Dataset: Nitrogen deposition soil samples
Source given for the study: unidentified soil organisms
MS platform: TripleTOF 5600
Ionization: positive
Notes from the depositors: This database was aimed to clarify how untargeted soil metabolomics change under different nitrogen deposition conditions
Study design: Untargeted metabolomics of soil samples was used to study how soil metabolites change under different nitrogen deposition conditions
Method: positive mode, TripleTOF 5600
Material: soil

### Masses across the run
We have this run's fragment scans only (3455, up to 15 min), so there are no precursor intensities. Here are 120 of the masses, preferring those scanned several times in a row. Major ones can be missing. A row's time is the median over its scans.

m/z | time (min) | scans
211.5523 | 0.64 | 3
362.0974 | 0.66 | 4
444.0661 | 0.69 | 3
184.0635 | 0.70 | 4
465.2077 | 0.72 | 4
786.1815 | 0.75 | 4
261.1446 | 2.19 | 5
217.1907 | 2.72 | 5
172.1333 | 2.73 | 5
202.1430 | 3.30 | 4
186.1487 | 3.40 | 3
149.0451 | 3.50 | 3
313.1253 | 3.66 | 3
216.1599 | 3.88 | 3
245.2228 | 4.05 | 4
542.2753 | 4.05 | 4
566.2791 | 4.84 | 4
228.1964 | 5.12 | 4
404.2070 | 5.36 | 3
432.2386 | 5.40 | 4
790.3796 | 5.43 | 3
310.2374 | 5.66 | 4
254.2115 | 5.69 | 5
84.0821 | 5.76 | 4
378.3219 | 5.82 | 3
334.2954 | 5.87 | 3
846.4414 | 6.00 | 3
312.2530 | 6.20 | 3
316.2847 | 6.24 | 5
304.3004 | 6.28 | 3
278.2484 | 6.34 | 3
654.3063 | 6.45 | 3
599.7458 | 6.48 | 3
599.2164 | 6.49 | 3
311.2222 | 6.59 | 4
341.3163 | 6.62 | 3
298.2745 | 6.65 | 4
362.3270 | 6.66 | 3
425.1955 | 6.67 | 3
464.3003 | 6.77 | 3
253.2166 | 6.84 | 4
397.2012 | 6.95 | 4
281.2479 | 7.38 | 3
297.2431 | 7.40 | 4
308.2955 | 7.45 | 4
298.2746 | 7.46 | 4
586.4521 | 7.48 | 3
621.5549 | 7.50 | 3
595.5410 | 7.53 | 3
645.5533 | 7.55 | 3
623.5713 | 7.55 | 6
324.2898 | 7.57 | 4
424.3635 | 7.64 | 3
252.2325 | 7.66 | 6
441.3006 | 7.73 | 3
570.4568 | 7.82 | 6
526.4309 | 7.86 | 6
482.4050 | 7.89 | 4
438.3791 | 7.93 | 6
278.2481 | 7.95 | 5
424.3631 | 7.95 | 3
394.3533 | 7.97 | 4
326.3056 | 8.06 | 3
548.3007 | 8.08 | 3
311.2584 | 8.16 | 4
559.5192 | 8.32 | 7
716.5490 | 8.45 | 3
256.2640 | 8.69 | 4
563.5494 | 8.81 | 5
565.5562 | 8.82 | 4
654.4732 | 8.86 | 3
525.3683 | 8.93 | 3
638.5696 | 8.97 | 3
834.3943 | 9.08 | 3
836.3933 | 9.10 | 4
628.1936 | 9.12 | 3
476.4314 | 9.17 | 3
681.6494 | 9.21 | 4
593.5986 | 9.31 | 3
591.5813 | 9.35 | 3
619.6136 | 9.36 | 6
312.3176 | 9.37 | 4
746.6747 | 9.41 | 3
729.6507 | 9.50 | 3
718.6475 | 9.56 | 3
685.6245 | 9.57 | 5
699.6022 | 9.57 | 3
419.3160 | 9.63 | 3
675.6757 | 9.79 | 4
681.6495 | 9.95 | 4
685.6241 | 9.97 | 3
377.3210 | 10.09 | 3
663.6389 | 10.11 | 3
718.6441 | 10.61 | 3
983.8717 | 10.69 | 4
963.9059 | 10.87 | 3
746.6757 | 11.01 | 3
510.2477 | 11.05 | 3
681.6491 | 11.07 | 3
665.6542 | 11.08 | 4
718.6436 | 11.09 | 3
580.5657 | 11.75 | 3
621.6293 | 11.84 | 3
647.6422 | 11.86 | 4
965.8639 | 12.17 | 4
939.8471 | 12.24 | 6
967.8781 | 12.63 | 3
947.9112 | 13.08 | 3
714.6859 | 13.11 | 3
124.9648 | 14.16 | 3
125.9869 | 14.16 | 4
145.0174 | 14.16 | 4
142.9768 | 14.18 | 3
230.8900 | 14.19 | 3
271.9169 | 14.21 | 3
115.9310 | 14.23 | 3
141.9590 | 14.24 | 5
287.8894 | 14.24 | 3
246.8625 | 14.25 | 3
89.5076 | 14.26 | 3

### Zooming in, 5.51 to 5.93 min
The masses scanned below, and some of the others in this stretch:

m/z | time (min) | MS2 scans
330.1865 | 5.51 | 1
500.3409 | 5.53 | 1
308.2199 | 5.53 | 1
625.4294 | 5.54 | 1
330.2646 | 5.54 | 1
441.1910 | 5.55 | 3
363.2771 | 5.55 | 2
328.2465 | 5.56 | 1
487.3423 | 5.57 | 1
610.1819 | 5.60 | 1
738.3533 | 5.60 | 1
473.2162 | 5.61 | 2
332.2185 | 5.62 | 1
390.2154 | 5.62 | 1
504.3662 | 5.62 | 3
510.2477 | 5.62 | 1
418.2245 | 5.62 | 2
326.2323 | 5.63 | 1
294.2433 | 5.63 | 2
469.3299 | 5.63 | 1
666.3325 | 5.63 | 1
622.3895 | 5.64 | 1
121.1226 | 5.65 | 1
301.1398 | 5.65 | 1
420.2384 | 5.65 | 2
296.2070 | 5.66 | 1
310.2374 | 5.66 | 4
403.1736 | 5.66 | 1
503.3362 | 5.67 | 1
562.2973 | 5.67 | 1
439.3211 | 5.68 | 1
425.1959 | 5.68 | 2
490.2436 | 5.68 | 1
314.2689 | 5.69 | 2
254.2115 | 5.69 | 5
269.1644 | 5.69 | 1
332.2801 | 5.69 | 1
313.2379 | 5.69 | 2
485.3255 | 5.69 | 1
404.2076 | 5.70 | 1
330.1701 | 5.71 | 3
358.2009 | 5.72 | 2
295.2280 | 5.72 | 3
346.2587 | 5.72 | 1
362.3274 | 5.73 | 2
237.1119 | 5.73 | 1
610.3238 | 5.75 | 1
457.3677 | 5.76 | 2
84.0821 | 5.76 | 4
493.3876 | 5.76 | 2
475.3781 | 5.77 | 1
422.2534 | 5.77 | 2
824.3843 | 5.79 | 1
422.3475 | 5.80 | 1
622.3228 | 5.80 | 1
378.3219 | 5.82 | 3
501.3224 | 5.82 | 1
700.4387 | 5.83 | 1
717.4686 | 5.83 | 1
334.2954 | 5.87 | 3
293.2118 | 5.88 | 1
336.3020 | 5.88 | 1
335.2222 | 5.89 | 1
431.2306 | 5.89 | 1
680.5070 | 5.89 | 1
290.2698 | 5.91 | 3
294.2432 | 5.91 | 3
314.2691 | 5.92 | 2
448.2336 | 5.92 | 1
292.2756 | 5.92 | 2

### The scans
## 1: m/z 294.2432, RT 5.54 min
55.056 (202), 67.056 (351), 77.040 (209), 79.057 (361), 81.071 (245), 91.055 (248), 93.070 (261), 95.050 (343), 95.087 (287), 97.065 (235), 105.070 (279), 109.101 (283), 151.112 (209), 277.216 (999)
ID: Composition C18H32NO2+; not identified further. (p = 0.99).
Peak formulas, by exact mass: 277.216 C18H29O2+ (NH3 lost) | 151.112 C10H15O+ | 109.101 C8H13+ | 105.070 C8H9+ | 97.065 C6H9O+ | 95.050 C6H7O+ | 93.070 C7H9+ | 91.055 C7H7+ | 81.071 C6H9+ | 67.056 C5H7+

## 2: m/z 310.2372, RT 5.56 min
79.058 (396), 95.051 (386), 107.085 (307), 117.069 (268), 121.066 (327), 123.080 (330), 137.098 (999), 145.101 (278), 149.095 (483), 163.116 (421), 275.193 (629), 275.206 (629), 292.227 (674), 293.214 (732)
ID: Composition C18H32NO3+; not identified further. (p = 0.99).
Peak formulas, by exact mass: 293.214 C18H29O3+ (NH3 lost) | 292.227 C18H30NO2+ (H2O lost) | 149.095 C10H13O+ | 145.101 C11H13+ | 137.098 C9H13O+ | 123.080 C8H11O+ | 121.066 C8H9O+ | 117.069 C9H9+ | 107.085 C8H11+

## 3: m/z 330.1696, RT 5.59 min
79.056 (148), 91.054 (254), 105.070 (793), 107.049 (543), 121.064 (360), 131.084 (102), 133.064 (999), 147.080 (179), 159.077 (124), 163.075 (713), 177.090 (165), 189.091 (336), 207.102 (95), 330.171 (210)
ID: Tentative: 2,2`-{Methylenebis[(4,1-phenylene)oxymethylene]}bis(oxirane) (C19H20O4, [M+NH4]+), c1cc(OCC2CO2)ccc1Cc1ccc(OCC2CO2)cc1, or a close isomer.
Peak formulas, by exact mass: 330.171 C19H24NO4+ precursor | 189.091 C12H13O2+ | 163.075 C10H11O2+ | 147.080 C10H11O+ | 133.064 C9H9O+ | 121.064 C8H9O+ | 107.049 C7H7O+ | 91.054 C7H7+ | 79.056 C6H7+

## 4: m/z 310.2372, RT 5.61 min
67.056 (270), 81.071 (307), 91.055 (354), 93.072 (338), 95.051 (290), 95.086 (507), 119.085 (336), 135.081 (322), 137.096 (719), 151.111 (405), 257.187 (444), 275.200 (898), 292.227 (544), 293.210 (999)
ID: Composition C18H32NO3+; not identified further. (p = 0.99).
Peak formulas, by exact mass: 293.210 C18H29O3+ (NH3 lost) | 292.227 C18H30NO2+ (H2O lost) | 275.200 C18H27O2+ (H2O + NH3 lost) | 151.111 C10H15O+ | 137.096 C9H13O+ | 135.081 C9H11O+ | 119.085 C9H11+ | 95.086 C7H11+ | 91.055 C7H7+ | 81.071 C6H9+ | 67.056 C5H7+

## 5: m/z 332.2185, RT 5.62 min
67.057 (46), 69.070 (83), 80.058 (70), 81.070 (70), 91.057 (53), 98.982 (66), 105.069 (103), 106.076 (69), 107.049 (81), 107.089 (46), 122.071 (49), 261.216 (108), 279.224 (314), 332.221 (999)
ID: Composition C18H31NNaO3+; not identified further. This ion alone may not settle the call.

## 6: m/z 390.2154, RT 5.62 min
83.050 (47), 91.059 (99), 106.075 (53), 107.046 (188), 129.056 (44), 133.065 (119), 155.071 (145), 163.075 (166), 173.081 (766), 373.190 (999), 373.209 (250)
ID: Precursor loses NH3 to 373.190. Candidate ion formulas, none certain: C18H33ClN3O4+, score 0.09. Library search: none.

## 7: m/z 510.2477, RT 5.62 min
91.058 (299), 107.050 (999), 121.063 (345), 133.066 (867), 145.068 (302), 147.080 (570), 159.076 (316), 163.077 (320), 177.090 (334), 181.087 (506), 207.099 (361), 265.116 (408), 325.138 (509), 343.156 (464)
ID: Best ion formula, uncertain: C29H36NO7+. (p = 0.51).
Peak formulas, by exact mass: 343.156 C20H23O5+ | 181.087 C10H13O3+ | 177.090 C11H13O2+ | 163.077 C10H11O2+ | 147.080 C10H11O+ | 133.066 C9H9O+ | 107.050 C7H7O+

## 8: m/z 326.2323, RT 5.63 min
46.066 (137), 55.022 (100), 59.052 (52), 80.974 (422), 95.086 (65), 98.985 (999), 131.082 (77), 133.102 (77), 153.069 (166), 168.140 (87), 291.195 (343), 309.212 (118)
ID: Precursor loses H2O + NH3 to 291.195. Fragments with one fitting formula: 133.102 C10H13+, 95.086 C7H11+, 46.066 C2H8N+. Formula: undetermined. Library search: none.

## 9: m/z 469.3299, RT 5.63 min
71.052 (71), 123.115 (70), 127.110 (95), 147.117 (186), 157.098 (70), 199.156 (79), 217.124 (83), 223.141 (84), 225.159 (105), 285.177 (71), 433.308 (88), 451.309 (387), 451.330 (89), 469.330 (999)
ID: Best ion formula, uncertain: C30H45O4+. This ion alone may not settle the call.

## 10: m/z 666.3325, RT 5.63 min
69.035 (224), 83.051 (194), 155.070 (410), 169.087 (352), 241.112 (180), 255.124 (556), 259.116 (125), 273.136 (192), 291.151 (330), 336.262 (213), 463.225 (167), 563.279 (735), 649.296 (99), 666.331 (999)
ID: Fragments with one fitting formula: 83.051 C5H7O+. Formula: undetermined. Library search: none.

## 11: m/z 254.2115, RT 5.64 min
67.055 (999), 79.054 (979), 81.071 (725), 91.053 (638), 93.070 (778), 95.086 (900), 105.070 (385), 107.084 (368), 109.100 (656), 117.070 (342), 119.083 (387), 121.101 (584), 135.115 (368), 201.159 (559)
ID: Composition C15H28NO2+; not identified further. (p = 0.99).
Peak formulas, by exact mass: 121.101 C9H13+ | 117.070 C9H9+ | 109.100 C8H13+ | 105.070 C8H9+ | 95.086 C7H11+ | 93.070 C7H9+ | 91.053 C7H7+ | 81.071 C6H9+ | 79.054 C6H7+ | 67.055 C5H7+

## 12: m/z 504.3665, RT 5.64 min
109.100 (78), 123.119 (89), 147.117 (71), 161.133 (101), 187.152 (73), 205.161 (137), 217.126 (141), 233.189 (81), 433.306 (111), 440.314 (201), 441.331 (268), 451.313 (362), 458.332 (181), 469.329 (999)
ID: Best ion formula, uncertain: C30H50NO5+. (p = 0.58).
Peak formulas, by exact mass: 469.329 C30H45O4+ (H2O + NH3 lost) | 440.314 C28H42NO3+ | 233.189 C16H25O+ | 161.133 C12H17+ | 147.117 C11H15+ | 109.100 C8H13+

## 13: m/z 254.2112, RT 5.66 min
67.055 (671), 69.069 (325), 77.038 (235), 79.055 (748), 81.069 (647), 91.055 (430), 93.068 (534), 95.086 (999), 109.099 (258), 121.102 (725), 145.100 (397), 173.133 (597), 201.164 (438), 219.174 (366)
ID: Composition C15H28NO2+; not identified further. (p = 0.99).
Peak formulas, by exact mass: 219.174 C15H23O+ (H2O + NH3 lost) | 201.164 C15H21+ (2 H2O + NH3 lost) | 173.133 C13H17+ | 121.102 C9H13+ | 95.086 C7H11+ | 91.055 C7H7+ | 81.069 C6H9+ | 79.055 C6H7+ | 77.038 C6H5+ | 69.069 C5H9+ | 67.055 C5H7+

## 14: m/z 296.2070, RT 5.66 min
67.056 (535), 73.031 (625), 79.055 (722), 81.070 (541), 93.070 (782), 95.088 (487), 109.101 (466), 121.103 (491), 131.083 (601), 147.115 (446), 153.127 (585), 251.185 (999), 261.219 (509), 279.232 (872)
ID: Precursor loses CH3NO to 251.185. Fragments with one fitting formula: 121.103 C9H13+, 93.070 C7H9+, 79.055 C6H7+, 67.056 C5H7+. Formula: undetermined. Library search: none.

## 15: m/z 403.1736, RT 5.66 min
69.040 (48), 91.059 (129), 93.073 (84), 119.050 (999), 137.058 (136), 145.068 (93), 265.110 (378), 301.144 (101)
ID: Likely formula C22H26O7 ([M+H]+, ion C22H27O7+). (p = 0.90). Class: Benzene and substituted derivatives. A better scan would help confirm this.
Peak formulas, by exact mass: 301.144 C18H21O4+ | 119.050 C8H7O+
Structure candidates for C22H26O7 [M+H]+, most likely first: Cc1ccc(C2OC3COC(c4ccc(CO)cc4)OC3C(C(O)CO)O2)cc1 (in silico), p=0.05 | Cc1ccc(C2OCC3OC(c4ccc(CO)cc4)OC(C(O)CO)C3O2)cc1 (in silico), p=0.03 | Cc1ccc(C(=O)OCC(O)C(O)C(O)C2COC(c3ccc(C)cc3)O2)cc1 (in silico), p=0.03 | not listed, p=0.89

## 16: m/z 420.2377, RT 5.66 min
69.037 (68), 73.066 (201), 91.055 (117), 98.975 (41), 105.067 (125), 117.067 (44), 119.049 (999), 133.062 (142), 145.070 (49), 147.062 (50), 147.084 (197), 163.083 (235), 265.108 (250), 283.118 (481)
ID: Best ion formula, uncertain: C23H34NO6+. A better scan would help confirm this. (p = 0.79).
Peak formulas, by exact mass: 283.118 C14H19O6+ | 265.108 C14H17O5+ | 119.049 C8H7O+ | 91.055 C7H7+ | 73.066 C4H9O+

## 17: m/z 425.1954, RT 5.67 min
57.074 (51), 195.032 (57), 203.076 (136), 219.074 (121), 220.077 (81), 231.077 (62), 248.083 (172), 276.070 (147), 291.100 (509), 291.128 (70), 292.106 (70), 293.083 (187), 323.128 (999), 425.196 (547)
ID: Likely formula C25H28O6 ([M+H]+, ion C25H29O6+). A better scan would help confirm this. (p = 0.77).
Peak formulas, by exact mass: 425.196 C25H29O6+ precursor | 323.128 C20H19O4+ | 293.083 C18H13O4+ | 291.100 C19H15O3+

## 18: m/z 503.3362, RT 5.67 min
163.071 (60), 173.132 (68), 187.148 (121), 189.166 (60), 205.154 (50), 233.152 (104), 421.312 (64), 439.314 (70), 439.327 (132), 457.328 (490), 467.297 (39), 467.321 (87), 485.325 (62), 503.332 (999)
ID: Precursor loses H2O to 485.325. Formula: undetermined. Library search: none.

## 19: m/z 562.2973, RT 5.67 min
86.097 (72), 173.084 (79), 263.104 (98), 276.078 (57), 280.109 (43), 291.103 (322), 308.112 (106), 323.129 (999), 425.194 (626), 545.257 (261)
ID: Best ion formula, uncertain: C30H44NO9+. Much of the strong signal is not assigned to this ion.

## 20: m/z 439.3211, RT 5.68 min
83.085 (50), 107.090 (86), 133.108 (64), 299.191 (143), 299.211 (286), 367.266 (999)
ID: Best ion formula, uncertain: C29H43O3+. Possibly formed in the source. (p = 0.69).
Peak formulas, by exact mass: 367.266 C25H35O2+ (C4H8O lost) | 83.085 C6H11+

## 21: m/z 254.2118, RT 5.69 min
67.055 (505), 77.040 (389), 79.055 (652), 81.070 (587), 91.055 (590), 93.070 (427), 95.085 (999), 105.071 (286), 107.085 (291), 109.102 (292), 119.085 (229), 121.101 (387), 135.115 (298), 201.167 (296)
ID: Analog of rosiptor (C=C1CCC2C(CN)C(C3(C)CCC(O)CC3CO)CCC12C); mass difference -68.0626, -C5H8. 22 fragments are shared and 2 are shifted. Formula C15H27NO2, [M+H]+. Reads as a prenyl unit removed. The formula is firmer than the structure.
Peak formulas, by exact mass: 121.101 C9H13+ | 119.085 C9H11+ | 109.102 C8H13+ | 107.085 C8H11+ | 105.071 C8H9+ | 95.085 C7H11+ | 93.070 C7H9+ | 91.055 C7H7+ | 81.070 C6H9+ | 79.055 C6H7+ | 77.040 C6H5+ | 67.055 C5H7+

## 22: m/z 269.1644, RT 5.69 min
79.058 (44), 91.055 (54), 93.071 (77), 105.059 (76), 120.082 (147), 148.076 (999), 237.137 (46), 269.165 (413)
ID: Likely formula C17H20N2O ([M+H]+, ion C17H21N2O+). (p = 0.89). Class: Benzene and substituted derivatives.
Peak formulas, by exact mass: 269.165 C17H21N2O+ precursor | 148.076 C9H10NO+ | 120.082 C8H10N+ | 93.071 C7H9+ | 91.055 C7H7+
Structure candidates for C17H20N2O [M+H]+, most likely first: Michler`s ketone, CN(C)c1ccc(C(=O)c2ccc(N(C)C)cc2)cc1, p=0.19 | not listed, p=0.81

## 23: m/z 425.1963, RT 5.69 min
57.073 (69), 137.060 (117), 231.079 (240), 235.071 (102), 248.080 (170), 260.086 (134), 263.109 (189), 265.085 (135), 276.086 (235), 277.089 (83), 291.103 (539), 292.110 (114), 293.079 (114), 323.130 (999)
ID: Composition C25H29O6+; not identified further. (p = 0.97).
Peak formulas, by exact mass: 323.130 C20H19O4+ | 293.079 C18H13O4+ | 291.103 C19H15O3+ | 265.085 C17H13O3+ | 263.109 C18H15O2+ | 231.079 C17H11O+ | 137.060 C8H9O2+

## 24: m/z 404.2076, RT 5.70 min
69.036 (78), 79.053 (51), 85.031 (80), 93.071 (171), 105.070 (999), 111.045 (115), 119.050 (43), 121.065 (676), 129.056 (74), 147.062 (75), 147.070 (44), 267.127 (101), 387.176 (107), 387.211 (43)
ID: Composition C22H30NO6+; not identified further. (p = 1.00).
Peak formulas, by exact mass: 129.056 C6H9O3+ | 121.065 C8H9O+ | 119.050 C8H7O+ | 111.045 C6H7O2+ | 105.070 C8H9+ | 93.071 C7H9+ | 79.053 C6H7+

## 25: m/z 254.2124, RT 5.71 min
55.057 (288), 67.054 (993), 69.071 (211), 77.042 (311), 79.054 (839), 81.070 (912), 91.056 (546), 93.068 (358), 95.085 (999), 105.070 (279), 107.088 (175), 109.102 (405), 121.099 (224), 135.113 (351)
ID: Composition C15H28NO2+; not identified further. (p = 0.99).
Peak formulas, by exact mass: 109.102 C8H13+ | 105.070 C8H9+ | 95.085 C7H11+ | 91.056 C7H7+ | 81.070 C6H9+ | 79.054 C6H7+ | 69.071 C5H9+ | 67.054 C5H7+

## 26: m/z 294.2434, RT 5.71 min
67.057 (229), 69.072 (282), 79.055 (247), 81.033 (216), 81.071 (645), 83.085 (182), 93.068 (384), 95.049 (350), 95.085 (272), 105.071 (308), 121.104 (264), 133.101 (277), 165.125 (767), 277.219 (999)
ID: Composition C18H32NO2+; not identified further. (p = 0.99).
Peak formulas, by exact mass: 277.219 C18H29O2+ (NH3 lost) | 133.101 C10H13+ | 105.071 C8H9+ | 95.085 C7H11+ | 95.049 C6H7O+ | 83.085 C6H11+ | 81.071 C6H9+ | 81.033 C5H5O+ | 79.055 C6H7+

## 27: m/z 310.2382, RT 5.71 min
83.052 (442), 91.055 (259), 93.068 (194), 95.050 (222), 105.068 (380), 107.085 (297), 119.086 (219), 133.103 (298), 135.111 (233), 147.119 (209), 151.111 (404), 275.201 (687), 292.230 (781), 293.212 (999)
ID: Composition C18H32NO3+; not identified further. (p = 0.99).
Peak formulas, by exact mass: 293.212 C18H29O3+ (NH3 lost) | 292.230 C18H30NO2+ (H2O lost) | 275.201 C18H27O2+ (H2O + NH3 lost) | 151.111 C10H15O+ | 133.103 C10H13+ | 119.086 C9H11+ | 107.085 C8H11+ | 95.050 C6H7O+ | 91.055 C7H7+

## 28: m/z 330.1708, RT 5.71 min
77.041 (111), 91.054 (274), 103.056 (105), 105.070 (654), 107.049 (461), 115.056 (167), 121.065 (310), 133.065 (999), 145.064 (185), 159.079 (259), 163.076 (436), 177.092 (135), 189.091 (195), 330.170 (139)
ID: Composition C19H24NO4+; not identified further. (p = 1.00). Class: Benzene and substituted derivatives.
Peak formulas, by exact mass: 330.170 C19H24NO4+ precursor | 189.091 C12H13O2+ | 177.092 C11H13O2+ | 163.076 C10H11O2+ | 145.064 C10H9O+ | 133.065 C9H9O+ | 121.065 C8H9O+ | 107.049 C7H7O+ | 105.070 C8H9+ | 91.054 C7H7+

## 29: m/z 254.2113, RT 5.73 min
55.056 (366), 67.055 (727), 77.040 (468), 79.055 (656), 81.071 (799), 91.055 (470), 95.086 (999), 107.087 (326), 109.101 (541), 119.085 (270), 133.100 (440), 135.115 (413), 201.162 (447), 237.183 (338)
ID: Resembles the [M+H]+ spectrum of rosiptor (C=C1CCC2C(CN)C(C3(C)CCC(O)CC3CO)CCC12C, m/z 322.2741); the precursor differs by -C5H8. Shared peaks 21, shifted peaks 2. Likely C15H27NO2, observed as [M+H]+. Probably a prenyl unit removed; the site is not known. The formula is firmer than the structure.
Peak formulas, by exact mass: 133.100 C10H13+ | 119.085 C9H11+ | 109.101 C8H13+ | 107.087 C8H11+ | 95.086 C7H11+ | 91.055 C7H7+ | 81.071 C6H9+ | 79.055 C6H7+ | 67.055 C5H7+

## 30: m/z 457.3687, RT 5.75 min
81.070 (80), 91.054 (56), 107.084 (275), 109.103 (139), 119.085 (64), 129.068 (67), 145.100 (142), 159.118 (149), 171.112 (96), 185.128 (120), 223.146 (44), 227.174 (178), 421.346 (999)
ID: Composition C30H49O3+; not identified further. (p = 0.96).
Peak formulas, by exact mass: 421.346 C30H45O+ (2 H2O lost) | 159.118 C12H15+ | 145.100 C11H13+ | 119.085 C9H11+ | 109.103 C8H13+ | 91.054 C7H7+ | 81.070 C6H9+
Structure candidates for C30H48O3 [M+H]+, most likely first: Lucidadiol, CC(=CCCC(C)C1CCC2(C)C3=C(CCC12C)C1(C)CCC(O)C(C)(C)C1CC3=O)CO, p=0.34 | 2h-ganoderic aldehyde a, CC(=CCCC(C)C1CCC2(C)C3=C(C(=O)CC12C)C1(C)CCC(O)C(C)(C)C1CC3)CO, p=0.06 | not listed, p=0.60

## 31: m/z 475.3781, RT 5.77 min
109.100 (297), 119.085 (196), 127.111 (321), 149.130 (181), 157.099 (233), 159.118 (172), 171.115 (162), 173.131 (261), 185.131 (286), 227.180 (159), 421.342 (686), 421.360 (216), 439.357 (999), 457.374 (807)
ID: Best ion formula, uncertain: C30H51O4+. This ion alone may not settle the call.

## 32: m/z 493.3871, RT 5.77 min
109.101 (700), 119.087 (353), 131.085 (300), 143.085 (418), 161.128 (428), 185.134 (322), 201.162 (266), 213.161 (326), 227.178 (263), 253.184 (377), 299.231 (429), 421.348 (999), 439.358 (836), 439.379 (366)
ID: Best ion formula, uncertain: C30H53O5+. (p = 0.59).
Peak formulas, by exact mass: 439.379 C27H51O4+ (C3H2O lost) | 439.358 C30H47O2+ (3 H2O lost) | 421.348 C30H45O+ | 185.134 C14H17+ | 143.085 C11H11+ | 131.085 C10H11+ | 119.087 C9H11+ | 109.101 C8H13+
Structure candidates for C30H52O5 [M+H]+, most likely first: CC(CCC(O)C(C)(C)O)C1C(O)CC2(C)C3CC(O)C4C(C)(C)C(O)CCC45CC35CCC12C, p=0.14 | not listed, p=0.86

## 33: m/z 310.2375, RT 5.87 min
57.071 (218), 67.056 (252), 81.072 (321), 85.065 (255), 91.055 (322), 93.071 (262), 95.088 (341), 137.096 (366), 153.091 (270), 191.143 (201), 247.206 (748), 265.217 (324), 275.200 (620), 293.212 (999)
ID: Composition C18H32NO3+; not identified further. (p = 0.99).
Peak formulas, by exact mass: 293.212 C18H29O3+ (NH3 lost) | 275.200 C18H27O2+ (H2O + NH3 lost) | 265.217 C17H29O2+ (CH3NO lost) | 247.206 C17H27O+ (CH5NO2 lost) | 191.143 C13H19O+ | 153.091 C9H13O2+ | 137.096 C9H13O+ | 93.071 C7H9+ | 91.055 C7H7+ | 85.065 C5H9O+ | 67.056 C5H7+ | 57.071 C4H9+

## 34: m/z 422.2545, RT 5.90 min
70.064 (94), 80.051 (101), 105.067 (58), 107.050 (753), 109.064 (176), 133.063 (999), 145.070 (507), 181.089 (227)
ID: Composition C23H36NO6+; not identified further. A better scan would help confirm this.

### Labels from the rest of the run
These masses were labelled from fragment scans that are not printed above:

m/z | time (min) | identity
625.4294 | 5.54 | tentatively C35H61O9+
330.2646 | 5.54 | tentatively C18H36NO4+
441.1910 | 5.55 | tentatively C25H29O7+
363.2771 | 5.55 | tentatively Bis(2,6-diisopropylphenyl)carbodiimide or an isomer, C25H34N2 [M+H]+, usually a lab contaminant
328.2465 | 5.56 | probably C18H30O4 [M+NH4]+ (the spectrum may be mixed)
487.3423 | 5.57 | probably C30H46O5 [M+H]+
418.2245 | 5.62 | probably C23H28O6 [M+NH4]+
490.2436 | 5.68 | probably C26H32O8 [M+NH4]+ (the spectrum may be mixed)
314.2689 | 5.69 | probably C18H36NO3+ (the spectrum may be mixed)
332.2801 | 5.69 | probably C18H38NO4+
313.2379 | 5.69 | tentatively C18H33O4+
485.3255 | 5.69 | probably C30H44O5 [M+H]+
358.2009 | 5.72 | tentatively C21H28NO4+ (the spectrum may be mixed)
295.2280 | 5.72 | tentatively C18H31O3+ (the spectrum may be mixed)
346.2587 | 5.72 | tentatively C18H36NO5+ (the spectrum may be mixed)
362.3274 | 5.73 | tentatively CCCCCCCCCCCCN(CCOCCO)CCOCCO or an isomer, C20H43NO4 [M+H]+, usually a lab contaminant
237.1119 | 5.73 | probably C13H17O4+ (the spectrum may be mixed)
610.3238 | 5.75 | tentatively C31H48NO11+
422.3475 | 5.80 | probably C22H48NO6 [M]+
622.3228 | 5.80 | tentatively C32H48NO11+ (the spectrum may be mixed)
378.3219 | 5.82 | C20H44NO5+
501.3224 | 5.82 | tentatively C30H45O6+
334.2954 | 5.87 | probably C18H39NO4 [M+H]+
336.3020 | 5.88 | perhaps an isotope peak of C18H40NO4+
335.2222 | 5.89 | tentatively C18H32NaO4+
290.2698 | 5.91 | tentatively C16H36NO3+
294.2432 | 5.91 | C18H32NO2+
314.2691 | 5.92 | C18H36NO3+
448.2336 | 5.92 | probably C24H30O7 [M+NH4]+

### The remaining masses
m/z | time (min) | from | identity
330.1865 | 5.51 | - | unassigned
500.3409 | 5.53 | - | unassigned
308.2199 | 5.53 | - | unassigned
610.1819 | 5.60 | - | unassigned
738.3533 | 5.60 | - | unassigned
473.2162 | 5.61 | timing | probably [M+H]+ of the molecule that gives 490.2436 (C26H32O8)
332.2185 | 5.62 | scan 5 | probably C18H31NNaO3+
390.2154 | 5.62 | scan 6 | unassigned
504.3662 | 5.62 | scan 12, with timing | probably [M+NH4]+ of the molecule that gives 487.3423 (C30H46O5)
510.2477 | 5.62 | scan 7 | tentatively C29H36NO7+
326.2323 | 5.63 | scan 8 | unassigned
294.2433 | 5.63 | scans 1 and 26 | C18H32NO2+
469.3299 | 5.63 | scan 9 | tentatively C30H45O4+
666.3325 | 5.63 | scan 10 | unassigned
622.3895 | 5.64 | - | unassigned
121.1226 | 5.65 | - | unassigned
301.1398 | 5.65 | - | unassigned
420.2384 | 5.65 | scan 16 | tentatively C23H34NO6+
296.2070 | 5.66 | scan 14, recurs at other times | unassigned (perhaps background, or a peak's tail)
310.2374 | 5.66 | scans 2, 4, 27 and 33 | C18H32NO3+
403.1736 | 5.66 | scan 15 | probably C22H26O7 [M+H]+
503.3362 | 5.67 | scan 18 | unassigned
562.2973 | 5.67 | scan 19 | tentatively C30H44NO9+ (the spectrum may be mixed)
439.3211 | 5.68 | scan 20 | tentatively C29H43O3+
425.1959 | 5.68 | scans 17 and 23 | probably C25H28O6 [M+H]+
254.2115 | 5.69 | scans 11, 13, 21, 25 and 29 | probably C15H27NO2 [M+H]+
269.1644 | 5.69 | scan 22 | probably C17H20N2O [M+H]+
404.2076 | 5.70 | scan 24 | C22H30NO6+
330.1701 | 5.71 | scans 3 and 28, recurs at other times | tentatively 2,2`-{Methylenebis[(4,1-phenylene)oxymethylene]}bis(oxirane) or an isomer, C19H20O4 [M+NH4]+, usually a lab contaminant (perhaps background, or a peak's tail)
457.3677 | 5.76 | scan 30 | C30H49O3+
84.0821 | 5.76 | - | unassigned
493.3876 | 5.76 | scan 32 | tentatively C30H53O5+
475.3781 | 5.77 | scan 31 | tentatively C30H51O4+
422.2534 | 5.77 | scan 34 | probably C23H36NO6+
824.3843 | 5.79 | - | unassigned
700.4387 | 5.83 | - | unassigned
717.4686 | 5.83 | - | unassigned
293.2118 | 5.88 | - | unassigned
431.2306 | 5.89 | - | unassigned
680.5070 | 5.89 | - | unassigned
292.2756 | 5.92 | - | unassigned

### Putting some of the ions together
- At 5.57 min, 2 masses probably come from one molecule, C30H46O5: 487.3423 [M+H]+ and 504.3662 [M+NH4]+.
- At 5.68 min, 2 masses probably come from one molecule, C26H32O8: 490.2436 [M+NH4]+ and 473.2162 [M+H]+.